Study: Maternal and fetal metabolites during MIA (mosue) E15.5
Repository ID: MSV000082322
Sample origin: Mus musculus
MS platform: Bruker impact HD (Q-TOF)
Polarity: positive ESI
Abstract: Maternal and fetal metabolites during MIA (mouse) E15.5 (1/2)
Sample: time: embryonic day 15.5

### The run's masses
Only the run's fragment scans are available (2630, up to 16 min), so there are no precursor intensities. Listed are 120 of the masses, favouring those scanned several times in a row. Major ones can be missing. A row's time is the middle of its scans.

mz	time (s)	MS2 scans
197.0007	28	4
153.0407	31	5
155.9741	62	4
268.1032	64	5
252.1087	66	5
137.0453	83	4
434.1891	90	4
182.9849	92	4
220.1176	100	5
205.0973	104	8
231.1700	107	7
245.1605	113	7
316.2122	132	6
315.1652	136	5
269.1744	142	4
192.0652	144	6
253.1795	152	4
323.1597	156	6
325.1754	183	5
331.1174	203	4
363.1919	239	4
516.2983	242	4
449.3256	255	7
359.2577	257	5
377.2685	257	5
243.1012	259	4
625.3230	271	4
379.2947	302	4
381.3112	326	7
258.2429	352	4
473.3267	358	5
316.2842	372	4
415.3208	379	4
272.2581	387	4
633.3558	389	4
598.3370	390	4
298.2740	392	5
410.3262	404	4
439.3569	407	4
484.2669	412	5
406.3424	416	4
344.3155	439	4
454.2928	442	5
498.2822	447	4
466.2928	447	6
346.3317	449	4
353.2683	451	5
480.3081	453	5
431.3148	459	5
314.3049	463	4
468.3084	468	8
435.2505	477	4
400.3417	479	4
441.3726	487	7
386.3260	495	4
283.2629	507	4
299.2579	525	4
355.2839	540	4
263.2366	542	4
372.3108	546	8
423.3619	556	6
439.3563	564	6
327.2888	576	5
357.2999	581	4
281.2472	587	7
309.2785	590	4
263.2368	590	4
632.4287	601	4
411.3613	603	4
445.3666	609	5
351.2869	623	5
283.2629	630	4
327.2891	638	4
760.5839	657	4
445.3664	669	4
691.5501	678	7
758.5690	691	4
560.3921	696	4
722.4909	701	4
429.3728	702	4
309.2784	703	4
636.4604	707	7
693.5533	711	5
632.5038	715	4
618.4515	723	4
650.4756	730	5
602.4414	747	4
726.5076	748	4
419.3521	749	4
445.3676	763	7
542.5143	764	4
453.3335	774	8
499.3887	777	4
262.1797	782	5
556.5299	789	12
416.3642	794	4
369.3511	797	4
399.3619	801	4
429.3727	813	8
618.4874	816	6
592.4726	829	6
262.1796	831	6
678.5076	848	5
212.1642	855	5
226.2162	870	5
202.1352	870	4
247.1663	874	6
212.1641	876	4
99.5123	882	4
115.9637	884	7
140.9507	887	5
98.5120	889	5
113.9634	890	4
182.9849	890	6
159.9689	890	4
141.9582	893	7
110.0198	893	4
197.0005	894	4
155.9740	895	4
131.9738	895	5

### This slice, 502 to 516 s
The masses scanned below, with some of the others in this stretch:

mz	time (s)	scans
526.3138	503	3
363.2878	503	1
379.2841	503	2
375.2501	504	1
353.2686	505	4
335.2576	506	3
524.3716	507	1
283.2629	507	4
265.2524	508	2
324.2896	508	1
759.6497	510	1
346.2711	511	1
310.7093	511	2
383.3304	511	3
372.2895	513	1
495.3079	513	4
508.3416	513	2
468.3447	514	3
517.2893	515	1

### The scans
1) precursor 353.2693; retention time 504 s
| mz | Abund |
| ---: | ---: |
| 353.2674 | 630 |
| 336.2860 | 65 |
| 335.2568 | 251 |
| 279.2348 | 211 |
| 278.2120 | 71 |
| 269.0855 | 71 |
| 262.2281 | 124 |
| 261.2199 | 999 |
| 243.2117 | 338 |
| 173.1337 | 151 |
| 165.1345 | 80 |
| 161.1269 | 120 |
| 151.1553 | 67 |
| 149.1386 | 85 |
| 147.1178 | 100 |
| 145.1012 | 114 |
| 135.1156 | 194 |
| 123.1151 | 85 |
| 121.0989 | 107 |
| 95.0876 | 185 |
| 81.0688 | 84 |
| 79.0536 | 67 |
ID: Ion formula C21H37O4+; adduct and structure open.
Peak formulas, by exact mass:
m/z 353.2674 C21H37O4+ (precursor)
m/z 335.2568 C21H35O3+ (loss of H2O)
m/z 262.2281 C18H30O+•
m/z 261.2199 C18H29O+ (loss of C3H8O3)
m/z 145.1012 C11H13+
m/z 135.1156 C10H15+
m/z 81.0688 C6H9+
m/z 79.0536 C6H7+

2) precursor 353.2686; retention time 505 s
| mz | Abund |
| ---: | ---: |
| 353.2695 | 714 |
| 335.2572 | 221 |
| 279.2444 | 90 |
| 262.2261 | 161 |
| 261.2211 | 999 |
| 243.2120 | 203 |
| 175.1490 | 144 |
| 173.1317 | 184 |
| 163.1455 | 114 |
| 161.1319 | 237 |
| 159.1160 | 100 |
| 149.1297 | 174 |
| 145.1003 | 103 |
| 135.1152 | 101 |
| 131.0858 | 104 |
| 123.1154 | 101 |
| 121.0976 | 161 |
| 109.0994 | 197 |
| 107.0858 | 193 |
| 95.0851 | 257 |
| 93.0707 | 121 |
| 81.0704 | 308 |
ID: Tentatively the lipid MG 18:3 (C21H36O4, [M+H]+).
Peak formulas, by exact mass:
m/z 353.2695 C21H37O4+ (precursor)
m/z 335.2572 C21H35O3+ (loss of H2O)
m/z 261.2211 C18H29O+ (loss of C3H8O3)
m/z 173.1317 C13H17+
m/z 161.1319 C12H17+ (loss of C9H20O4)
m/z 159.1160 C12H15+
m/z 145.1003 C11H13+
m/z 131.0858 C10H11+
m/z 107.0858 C8H11+
m/z 95.0851 C7H11+
m/z 81.0704 C6H9+

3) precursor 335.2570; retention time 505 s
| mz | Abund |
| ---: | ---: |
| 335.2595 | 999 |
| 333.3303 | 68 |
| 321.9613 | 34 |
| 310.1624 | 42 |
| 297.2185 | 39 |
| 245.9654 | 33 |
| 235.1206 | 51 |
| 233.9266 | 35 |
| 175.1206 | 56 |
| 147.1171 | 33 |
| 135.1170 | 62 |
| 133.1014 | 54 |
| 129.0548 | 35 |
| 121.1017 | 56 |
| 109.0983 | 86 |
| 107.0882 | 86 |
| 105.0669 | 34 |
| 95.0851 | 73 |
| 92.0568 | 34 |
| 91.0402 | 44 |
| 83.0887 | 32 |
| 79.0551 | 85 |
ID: Ion formula probably C21H35O3+.

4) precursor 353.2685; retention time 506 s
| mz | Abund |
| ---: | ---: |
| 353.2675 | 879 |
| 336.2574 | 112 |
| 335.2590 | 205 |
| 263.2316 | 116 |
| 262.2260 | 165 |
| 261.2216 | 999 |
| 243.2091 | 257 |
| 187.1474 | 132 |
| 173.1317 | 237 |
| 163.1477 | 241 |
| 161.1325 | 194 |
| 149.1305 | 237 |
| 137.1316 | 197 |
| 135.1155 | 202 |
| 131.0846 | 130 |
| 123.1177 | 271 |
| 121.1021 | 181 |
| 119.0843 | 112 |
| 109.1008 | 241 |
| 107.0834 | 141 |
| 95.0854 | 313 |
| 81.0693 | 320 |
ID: Tentatively the lipid MG 18:3 (C21H36O4, [M+H]+).
Peak formulas, by exact mass:
m/z 353.2675 C21H37O4+ (precursor)
m/z 261.2216 C18H29O+ (loss of C3H8O3)
m/z 187.1474 C14H19+
m/z 173.1317 C13H17+
m/z 163.1477 C12H19+ (loss of C9H18O4)
m/z 161.1325 C12H17+ (loss of C9H20O4)
m/z 137.1316 C10H17+
m/z 131.0846 C10H11+
m/z 119.0843 C9H11+
m/z 109.1008 C8H13+
m/z 95.0854 C7H11+
m/z 81.0693 C6H9+

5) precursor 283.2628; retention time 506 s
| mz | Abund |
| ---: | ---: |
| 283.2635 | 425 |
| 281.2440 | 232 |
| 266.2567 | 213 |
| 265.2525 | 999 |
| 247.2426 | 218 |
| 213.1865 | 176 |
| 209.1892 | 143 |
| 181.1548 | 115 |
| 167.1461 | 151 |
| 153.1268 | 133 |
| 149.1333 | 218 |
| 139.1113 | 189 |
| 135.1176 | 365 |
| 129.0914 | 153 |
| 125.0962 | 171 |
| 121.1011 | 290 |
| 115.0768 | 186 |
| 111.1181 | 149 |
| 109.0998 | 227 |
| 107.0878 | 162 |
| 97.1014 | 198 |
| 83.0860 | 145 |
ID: Ion formula C18H35O2+; adduct and structure open.
Peak formulas, by exact mass:
m/z 283.2635 C18H35O2+ (precursor)
m/z 265.2525 C18H33O+ (loss of H2O)
m/z 209.1892 C14H25O+ (loss of C4H10O)
m/z 153.1268 C10H17O+ (loss of C8H18O)
m/z 139.1113 C9H15O+ (loss of C9H20O)
m/z 129.0914 C7H13O2+ (loss of C11H22)
m/z 125.0962 C8H13O+ (loss of C10H22O)
m/z 121.1011 C9H13+
m/z 97.1014 C7H13+ (loss of C11H22O2)
m/z 83.0860 C6H11+

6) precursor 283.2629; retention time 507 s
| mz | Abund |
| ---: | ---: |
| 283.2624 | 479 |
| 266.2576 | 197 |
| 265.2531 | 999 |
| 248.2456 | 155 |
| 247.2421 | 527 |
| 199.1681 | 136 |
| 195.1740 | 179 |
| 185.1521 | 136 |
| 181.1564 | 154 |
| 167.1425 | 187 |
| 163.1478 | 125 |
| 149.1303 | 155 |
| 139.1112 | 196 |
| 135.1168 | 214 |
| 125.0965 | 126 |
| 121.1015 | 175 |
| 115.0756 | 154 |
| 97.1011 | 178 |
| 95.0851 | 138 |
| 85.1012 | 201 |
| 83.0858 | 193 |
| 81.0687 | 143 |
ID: Ion formula C18H35O2+; adduct and structure open.
Peak formulas, by exact mass:
m/z 283.2624 C18H35O2+ (precursor)
m/z 265.2531 C18H33O+ (loss of H2O)
m/z 247.2421 C18H31+ (loss of 2 H2O)
m/z 199.1681 C12H23O2+ (loss of C6H12)
m/z 195.1740 C13H23O+ (loss of C5H12O)
m/z 167.1425 C11H19O+ (loss of C7H16O)
m/z 139.1112 C9H15O+ (loss of C9H20O)
m/z 135.1168 C10H15+
m/z 125.0965 C8H13O+ (loss of C10H22O)
m/z 121.1015 C9H13+
m/z 115.0756 C6H11O2+ (loss of C12H24)
m/z 97.1011 C7H13+ (loss of C11H22O2)
m/z 95.0851 C7H11+ (loss of C11H24O2)
m/z 85.1012 C6H13+ (loss of C12H22O2)
m/z 83.0858 C6H11+

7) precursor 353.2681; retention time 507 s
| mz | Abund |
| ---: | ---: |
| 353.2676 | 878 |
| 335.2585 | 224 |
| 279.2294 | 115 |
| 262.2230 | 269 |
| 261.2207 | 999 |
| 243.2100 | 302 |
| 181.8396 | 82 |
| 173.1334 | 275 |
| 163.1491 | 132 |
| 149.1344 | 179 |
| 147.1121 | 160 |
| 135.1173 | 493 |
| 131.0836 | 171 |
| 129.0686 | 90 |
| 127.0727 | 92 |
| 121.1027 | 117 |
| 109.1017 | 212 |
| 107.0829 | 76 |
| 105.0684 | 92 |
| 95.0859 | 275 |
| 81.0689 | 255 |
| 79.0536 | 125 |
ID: Tentatively the lipid MG 18:3 (C21H36O4, [M+H]+).
Peak formulas, by exact mass:
m/z 353.2676 C21H37O4+ (precursor)
m/z 335.2585 C21H35O3+ (loss of H2O)
m/z 261.2207 C18H29O+ (loss of C3H8O3)
m/z 243.2100 C18H27+
m/z 135.1173 C10H15+
m/z 109.1017 C8H13+
m/z 95.0859 C7H11+
m/z 81.0689 C6H9+
m/z 79.0536 C6H7+

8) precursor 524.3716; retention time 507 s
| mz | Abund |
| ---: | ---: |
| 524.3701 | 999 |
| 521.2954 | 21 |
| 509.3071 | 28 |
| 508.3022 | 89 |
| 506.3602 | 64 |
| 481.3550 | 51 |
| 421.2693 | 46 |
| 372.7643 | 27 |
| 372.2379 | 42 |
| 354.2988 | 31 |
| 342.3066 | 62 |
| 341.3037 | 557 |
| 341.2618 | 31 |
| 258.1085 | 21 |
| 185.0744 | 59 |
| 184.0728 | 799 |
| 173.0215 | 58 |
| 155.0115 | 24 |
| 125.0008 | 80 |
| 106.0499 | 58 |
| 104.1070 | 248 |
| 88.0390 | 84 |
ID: [M+H]+ of LPC 18:0, C26H54NO7P (rule-based lipid annotation).
Peak formulas, by exact mass:
m/z 524.3701 C26H55NO7P+ (precursor)
m/z 506.3602 C26H53NO6P+ (loss of H2O)
m/z 421.2693 C21H42O6P+ (loss of C5H13NO)
m/z 341.3037 C21H41O3+ (loss of C5H14NO4P)
m/z 184.0728 C5H15NO4P+
m/z 173.0215 C3H10O6P+
m/z 106.0499 C3H8NO3+
m/z 104.1070 C5H14NO+
m/z 88.0390 C3H6NO2+

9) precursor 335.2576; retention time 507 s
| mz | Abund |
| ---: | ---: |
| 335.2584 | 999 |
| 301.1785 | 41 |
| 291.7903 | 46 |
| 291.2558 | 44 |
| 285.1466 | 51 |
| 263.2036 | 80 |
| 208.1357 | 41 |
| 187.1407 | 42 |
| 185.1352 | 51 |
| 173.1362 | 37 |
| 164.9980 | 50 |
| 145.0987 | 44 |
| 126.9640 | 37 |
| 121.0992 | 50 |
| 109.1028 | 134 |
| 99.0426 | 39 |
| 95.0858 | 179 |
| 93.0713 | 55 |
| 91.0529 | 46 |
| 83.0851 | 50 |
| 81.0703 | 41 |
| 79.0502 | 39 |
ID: Ion formula C21H35O3+; adduct and structure open.

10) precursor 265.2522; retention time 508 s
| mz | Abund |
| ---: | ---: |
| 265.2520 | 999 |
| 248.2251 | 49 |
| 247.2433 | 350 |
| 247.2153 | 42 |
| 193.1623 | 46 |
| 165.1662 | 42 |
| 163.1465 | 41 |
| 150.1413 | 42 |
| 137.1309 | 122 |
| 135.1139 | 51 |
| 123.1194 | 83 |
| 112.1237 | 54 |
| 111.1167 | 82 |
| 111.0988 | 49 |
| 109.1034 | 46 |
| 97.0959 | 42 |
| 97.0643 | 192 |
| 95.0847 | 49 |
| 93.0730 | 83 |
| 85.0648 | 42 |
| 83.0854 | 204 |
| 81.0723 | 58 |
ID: Ion formula C18H33O+; adduct and structure open.

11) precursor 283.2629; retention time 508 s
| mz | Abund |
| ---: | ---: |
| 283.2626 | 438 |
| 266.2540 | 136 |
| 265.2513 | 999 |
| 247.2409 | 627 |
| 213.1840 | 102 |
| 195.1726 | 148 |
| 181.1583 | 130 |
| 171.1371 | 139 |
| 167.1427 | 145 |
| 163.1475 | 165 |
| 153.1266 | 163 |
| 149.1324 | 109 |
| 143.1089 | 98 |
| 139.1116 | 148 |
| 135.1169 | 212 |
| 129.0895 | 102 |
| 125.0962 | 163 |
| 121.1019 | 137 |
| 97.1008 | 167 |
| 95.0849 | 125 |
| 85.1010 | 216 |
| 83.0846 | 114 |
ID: Ion formula C18H35O2+; adduct and structure open.
Peak formulas, by exact mass:
m/z 283.2626 C18H35O2+ (precursor)
m/z 265.2513 C18H33O+ (loss of H2O)
m/z 247.2409 C18H31+ (loss of 2 H2O)
m/z 213.1840 C13H25O2+ (loss of C5H10)
m/z 181.1583 C12H21O+ (loss of C6H14O)
m/z 171.1371 C10H19O2+ (loss of C8H16)
m/z 167.1427 C11H19O+ (loss of C7H16O)
m/z 153.1266 C10H17O+ (loss of C8H18O)
m/z 149.1324 C11H17+
m/z 139.1116 C9H15O+ (loss of C9H20O)
m/z 135.1169 C10H15+
m/z 125.0962 C8H13O+ (loss of C10H22O)
m/z 121.1019 C9H13+
m/z 97.1008 C7H13+ (loss of C11H22O2)
m/z 95.0849 C7H11+ (loss of C11H24O2)
m/z 85.1010 C6H13+ (loss of C12H22O2)
m/z 83.0846 C6H11+

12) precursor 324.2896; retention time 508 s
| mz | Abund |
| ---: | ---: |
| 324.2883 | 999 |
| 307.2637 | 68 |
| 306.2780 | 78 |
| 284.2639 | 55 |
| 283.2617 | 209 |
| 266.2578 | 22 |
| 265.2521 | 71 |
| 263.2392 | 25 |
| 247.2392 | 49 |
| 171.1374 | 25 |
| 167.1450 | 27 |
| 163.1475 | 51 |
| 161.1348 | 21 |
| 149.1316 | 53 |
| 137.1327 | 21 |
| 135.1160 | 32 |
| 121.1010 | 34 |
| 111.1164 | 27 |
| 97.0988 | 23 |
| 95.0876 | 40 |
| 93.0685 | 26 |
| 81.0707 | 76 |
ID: Ion formula C20H38NO2+; adduct and structure open.
Peak formulas, by exact mass:
m/z 324.2883 C20H38NO2+ (precursor)
m/z 307.2637 C20H35O2+ (loss of NH3)
m/z 306.2780 C20H36NO+ (loss of H2O)
m/z 283.2617 C18H35O2+ (loss of C2H3N)
m/z 265.2521 C18H33O+ (loss of C2H5NO)
m/z 171.1374 C10H19O2+ (loss of C10H19N)
m/z 163.1475 C12H19+ (loss of C8H19NO2)
m/z 149.1316 C11H17+ (loss of C9H21NO2)
m/z 137.1327 C10H17+ (loss of C10H21NO2)
m/z 135.1160 C10H15+ (loss of C10H23NO2)
m/z 121.1010 C9H13+
m/z 111.1164 C8H15+
m/z 81.0707 C6H9+

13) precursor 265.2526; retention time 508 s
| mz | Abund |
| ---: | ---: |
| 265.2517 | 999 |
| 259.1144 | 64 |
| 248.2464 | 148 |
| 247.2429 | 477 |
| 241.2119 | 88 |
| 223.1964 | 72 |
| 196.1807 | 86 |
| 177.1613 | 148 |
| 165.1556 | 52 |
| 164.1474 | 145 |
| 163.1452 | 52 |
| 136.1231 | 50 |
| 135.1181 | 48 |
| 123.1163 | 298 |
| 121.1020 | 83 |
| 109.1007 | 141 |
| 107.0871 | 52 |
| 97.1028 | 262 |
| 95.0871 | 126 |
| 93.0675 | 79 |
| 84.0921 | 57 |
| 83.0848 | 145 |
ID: Ion formula C18H33O+; adduct and structure open.

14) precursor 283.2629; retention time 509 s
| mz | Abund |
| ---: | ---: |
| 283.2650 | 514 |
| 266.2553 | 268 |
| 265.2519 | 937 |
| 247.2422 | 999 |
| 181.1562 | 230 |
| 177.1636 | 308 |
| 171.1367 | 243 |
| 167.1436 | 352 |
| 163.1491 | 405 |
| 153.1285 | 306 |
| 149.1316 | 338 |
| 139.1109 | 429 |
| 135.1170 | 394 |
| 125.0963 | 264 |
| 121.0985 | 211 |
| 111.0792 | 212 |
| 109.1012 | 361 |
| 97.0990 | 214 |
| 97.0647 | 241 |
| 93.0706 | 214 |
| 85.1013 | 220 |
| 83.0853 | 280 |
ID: Precursor loses H2O to 265.2519, 2 H2O to 247.2422. Formula candidates: C18H35O2+, score 0.92. If right, neutral C18H34O2, [M+H]+. Assuming C18H35O2+: fragments: 265.2519 C18H33O+, 247.2422 C18H31+, 171.1367 C10H19O2+, 167.1436 C11H19O+, 149.1316 C11H17+, 139.1109 C9H15O+, 135.1170 C10H15+, 125.0963 C8H13O+, 109.1012 C8H13+, 97.0647 C6H9O+, 93.0706 C7H9+, 85.1013 C6H13+, 83.0853 C6H11+. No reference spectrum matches.

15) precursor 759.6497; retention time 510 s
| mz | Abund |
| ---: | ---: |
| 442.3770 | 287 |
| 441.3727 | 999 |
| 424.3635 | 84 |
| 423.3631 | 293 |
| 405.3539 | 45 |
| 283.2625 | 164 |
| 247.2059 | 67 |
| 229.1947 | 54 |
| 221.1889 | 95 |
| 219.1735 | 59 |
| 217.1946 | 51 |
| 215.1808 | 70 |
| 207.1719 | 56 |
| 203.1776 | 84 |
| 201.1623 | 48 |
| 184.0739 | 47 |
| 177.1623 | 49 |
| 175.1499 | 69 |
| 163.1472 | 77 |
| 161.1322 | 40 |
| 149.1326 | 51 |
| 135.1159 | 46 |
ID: Ion formula probably C48H87O6+.
Peak formulas, by exact mass:
m/z 441.3727 C30H49O2+
m/z 283.2625 C18H35O2+
m/z 247.2059 C17H27O+
m/z 229.1947 C17H25+
m/z 221.1889 C15H25O+
m/z 219.1735 C15H23O+
m/z 217.1946 C16H25+
m/z 163.1472 C12H19+
m/z 161.1322 C12H17+
m/z 149.1326 C11H17+
m/z 135.1159 C10H15+

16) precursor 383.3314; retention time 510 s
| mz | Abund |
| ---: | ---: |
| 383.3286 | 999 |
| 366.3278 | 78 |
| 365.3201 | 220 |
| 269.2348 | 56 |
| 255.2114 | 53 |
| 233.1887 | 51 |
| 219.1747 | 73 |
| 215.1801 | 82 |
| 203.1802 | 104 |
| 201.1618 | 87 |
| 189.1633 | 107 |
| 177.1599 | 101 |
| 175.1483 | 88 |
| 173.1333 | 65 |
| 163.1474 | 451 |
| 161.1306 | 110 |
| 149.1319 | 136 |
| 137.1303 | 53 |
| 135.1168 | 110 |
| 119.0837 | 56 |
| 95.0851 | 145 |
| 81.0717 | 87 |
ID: Ion C27H43O+, likely [M+H]+ of C27H42O; structure open.
Peak formulas, by exact mass:
m/z 383.3286 C27H43O+ (precursor)
m/z 366.3278 C27H42+•
m/z 365.3201 C27H41+ (loss of H2O)
m/z 233.1887 C16H25O+ (loss of C11H18)
m/z 219.1747 C15H23O+ (loss of C12H20)
m/z 189.1633 C14H21+ (loss of C13H22O)
m/z 175.1483 C13H19+
m/z 163.1474 C12H19+
m/z 149.1319 C11H17+
m/z 135.1168 C10H15+
m/z 95.0851 C7H11+

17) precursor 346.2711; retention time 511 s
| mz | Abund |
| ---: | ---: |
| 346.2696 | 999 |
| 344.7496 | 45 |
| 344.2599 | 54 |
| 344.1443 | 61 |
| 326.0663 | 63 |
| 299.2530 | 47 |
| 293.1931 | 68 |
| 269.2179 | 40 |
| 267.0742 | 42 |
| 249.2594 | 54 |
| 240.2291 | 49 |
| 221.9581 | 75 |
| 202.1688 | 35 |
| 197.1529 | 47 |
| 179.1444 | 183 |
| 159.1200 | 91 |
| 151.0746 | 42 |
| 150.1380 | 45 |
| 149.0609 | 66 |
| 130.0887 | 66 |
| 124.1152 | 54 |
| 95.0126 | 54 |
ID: Ion formula C20H37NNaO2+; adduct and structure open. This ion alone may not settle the call.

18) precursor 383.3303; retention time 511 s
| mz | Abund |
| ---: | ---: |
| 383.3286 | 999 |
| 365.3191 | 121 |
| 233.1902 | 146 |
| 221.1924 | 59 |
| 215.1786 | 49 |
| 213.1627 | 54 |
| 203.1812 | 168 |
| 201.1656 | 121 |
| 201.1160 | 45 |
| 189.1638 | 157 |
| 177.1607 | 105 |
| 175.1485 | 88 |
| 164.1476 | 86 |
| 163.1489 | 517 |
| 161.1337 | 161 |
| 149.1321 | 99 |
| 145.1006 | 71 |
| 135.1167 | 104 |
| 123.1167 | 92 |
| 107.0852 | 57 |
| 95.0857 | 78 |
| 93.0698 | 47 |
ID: Ion formula C27H43O+; adduct and structure open.

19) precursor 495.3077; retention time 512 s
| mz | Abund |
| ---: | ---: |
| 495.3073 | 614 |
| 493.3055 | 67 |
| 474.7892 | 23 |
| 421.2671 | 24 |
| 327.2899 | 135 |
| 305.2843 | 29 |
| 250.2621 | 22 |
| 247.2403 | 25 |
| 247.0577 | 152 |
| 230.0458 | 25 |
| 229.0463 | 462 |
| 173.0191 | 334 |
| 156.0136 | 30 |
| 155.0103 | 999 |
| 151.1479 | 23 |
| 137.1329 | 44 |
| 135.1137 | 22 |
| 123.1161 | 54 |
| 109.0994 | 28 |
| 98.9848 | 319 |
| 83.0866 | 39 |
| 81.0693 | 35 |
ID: Likely the lipid LPG O-18:2 (C24H47O8P, [M+H]+).
Peak formulas, by exact mass:
m/z 327.2899 C20H39O3+ (loss of C4H9O5P)
m/z 247.0577 C6H16O8P+
m/z 229.0463 C6H14O7P+
m/z 155.0103 C3H8O5P+
m/z 137.1329 C10H17+
m/z 123.1161 C9H15+
m/z 98.9848 H4O4P+

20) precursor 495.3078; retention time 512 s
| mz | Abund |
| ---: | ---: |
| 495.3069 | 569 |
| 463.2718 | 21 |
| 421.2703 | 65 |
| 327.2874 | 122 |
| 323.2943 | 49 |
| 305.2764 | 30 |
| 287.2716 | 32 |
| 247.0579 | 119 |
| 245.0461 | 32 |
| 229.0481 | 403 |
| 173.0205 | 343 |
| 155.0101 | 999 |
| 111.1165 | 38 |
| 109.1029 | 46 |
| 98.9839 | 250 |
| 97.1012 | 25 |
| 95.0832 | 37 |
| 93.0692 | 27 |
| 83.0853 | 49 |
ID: Likely the lipid LPG O-18:2 (C24H47O8P, [M+H]+).
Peak formulas, by exact mass:
m/z 495.3069 C24H48O8P+ (precursor)
m/z 421.2703 C21H42O6P+ (loss of C3H6O2)
m/z 323.2943 C21H39O2+ (loss of C3H9O6P)
m/z 247.0579 C6H16O8P+
m/z 173.0205 C3H10O6P+
m/z 155.0101 C3H8O5P+
m/z 98.9839 H4O4P+
m/z 83.0853 C6H11+

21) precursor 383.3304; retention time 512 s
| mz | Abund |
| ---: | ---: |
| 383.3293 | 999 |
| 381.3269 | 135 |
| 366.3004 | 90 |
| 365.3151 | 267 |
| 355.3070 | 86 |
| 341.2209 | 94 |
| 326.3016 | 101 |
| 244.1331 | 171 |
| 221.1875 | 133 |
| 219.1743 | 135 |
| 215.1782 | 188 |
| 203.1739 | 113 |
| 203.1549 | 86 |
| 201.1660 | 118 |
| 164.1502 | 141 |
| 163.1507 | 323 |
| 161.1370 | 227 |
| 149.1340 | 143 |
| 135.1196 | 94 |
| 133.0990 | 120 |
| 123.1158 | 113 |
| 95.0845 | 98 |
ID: Ion formula probably C27H43O+.

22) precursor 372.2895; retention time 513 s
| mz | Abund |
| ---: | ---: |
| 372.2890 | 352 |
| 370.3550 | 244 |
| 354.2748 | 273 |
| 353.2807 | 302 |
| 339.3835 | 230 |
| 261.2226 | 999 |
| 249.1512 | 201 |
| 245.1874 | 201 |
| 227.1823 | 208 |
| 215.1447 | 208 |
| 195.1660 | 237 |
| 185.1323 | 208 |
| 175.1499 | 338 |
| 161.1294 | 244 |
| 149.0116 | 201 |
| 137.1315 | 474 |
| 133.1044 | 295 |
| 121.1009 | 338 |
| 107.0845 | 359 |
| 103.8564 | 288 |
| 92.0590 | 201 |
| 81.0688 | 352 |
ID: Ion formula probably C24H38NO2+. Much of the strong signal is not assigned to this ion.

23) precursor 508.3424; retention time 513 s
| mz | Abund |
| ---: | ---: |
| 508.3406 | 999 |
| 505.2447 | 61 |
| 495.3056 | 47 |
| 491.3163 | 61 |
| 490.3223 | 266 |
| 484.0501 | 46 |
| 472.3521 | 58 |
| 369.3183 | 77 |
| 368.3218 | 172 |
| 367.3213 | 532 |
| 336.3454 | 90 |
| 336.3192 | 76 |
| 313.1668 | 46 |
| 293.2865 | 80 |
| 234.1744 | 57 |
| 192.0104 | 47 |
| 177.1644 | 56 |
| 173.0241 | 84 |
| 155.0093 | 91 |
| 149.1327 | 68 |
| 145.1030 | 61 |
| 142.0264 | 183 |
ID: Precursor loses NH3 to 491.3163. By mass alone: 149.1327 C11H17+. No formula scored well. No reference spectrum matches.

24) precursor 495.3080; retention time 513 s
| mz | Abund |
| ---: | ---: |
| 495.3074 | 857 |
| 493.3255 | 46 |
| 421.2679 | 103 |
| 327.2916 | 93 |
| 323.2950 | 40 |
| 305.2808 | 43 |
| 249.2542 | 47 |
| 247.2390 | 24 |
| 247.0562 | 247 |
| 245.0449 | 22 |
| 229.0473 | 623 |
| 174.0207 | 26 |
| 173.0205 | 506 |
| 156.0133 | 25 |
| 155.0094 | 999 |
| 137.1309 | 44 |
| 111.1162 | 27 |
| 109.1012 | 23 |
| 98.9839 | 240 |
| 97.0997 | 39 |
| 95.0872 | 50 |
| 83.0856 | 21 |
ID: Likely the lipid LPG O-18:2 (C24H47O8P, [M+H]+).
Peak formulas, by exact mass:
m/z 495.3074 C24H48O8P+ (precursor)
m/z 229.0473 C6H14O7P+
m/z 173.0205 C3H10O6P+
m/z 155.0094 C3H8O5P+
m/z 98.9839 H4O4P+

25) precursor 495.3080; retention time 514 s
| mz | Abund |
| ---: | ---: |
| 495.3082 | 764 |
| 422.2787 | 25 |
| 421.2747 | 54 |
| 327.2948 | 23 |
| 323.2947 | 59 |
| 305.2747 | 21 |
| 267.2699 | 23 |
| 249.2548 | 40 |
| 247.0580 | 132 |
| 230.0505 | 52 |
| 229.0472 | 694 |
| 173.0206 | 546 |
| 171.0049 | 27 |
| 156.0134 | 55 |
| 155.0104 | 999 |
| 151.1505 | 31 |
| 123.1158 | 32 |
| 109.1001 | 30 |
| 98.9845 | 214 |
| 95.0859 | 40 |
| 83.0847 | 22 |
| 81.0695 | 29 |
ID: Likely the lipid LPG O-18:2 (C24H47O8P, [M+H]+).
Peak formulas, by exact mass:
m/z 495.3082 C24H48O8P+ (precursor)
m/z 323.2947 C21H39O2+ (loss of C3H9O6P)
m/z 247.0580 C6H16O8P+
m/z 229.0472 C6H14O7P+
m/z 173.0206 C3H10O6P+
m/z 155.0104 C3H8O5P+
m/z 98.9845 H4O4P+
m/z 95.0859 C7H11+

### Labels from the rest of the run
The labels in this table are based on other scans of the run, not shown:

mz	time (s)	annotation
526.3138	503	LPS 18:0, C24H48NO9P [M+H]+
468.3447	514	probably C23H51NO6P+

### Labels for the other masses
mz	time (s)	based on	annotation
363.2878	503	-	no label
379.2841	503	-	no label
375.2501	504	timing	probably [M+Na]+ of the molecule that gives 353.2686 (tentatively MG 18:3)
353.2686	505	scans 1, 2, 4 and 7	tentatively MG 18:3, C21H36O4 [M+H]+
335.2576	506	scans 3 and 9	tentatively C21H35O3+
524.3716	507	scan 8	LPC 18:0, C26H54NO7P [M+H]+
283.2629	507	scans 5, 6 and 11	C18H35O2+
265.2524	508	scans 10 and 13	probably C18H33O+
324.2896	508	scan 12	C20H38NO2+
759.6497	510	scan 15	tentatively C48H87O6+
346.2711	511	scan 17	probably C20H37NNaO2+
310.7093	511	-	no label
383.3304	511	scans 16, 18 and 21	probably C27H42O [M+H]+
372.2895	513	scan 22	tentatively C24H38NO2+ (the spectrum may be mixed)
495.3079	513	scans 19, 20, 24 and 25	likely LPG O-18:2, C24H47O8P [M+H]+
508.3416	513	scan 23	no label
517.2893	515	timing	probably [M+Na]+ of the molecule that gives 495.3079 (likely LPG O-18:2)

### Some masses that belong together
- At 505 s, 2 masses probably come from one molecule, tentatively MG 18:3 (C21H36O4): 353.2686 [M+H]+ and 375.2501 [M+Na]+.
- At 513 s, 2 masses probably come from one molecule, likely LPG O-18:2 (C24H47O8P): 495.3079 [M+H]+ and 517.2893 [M+Na]+.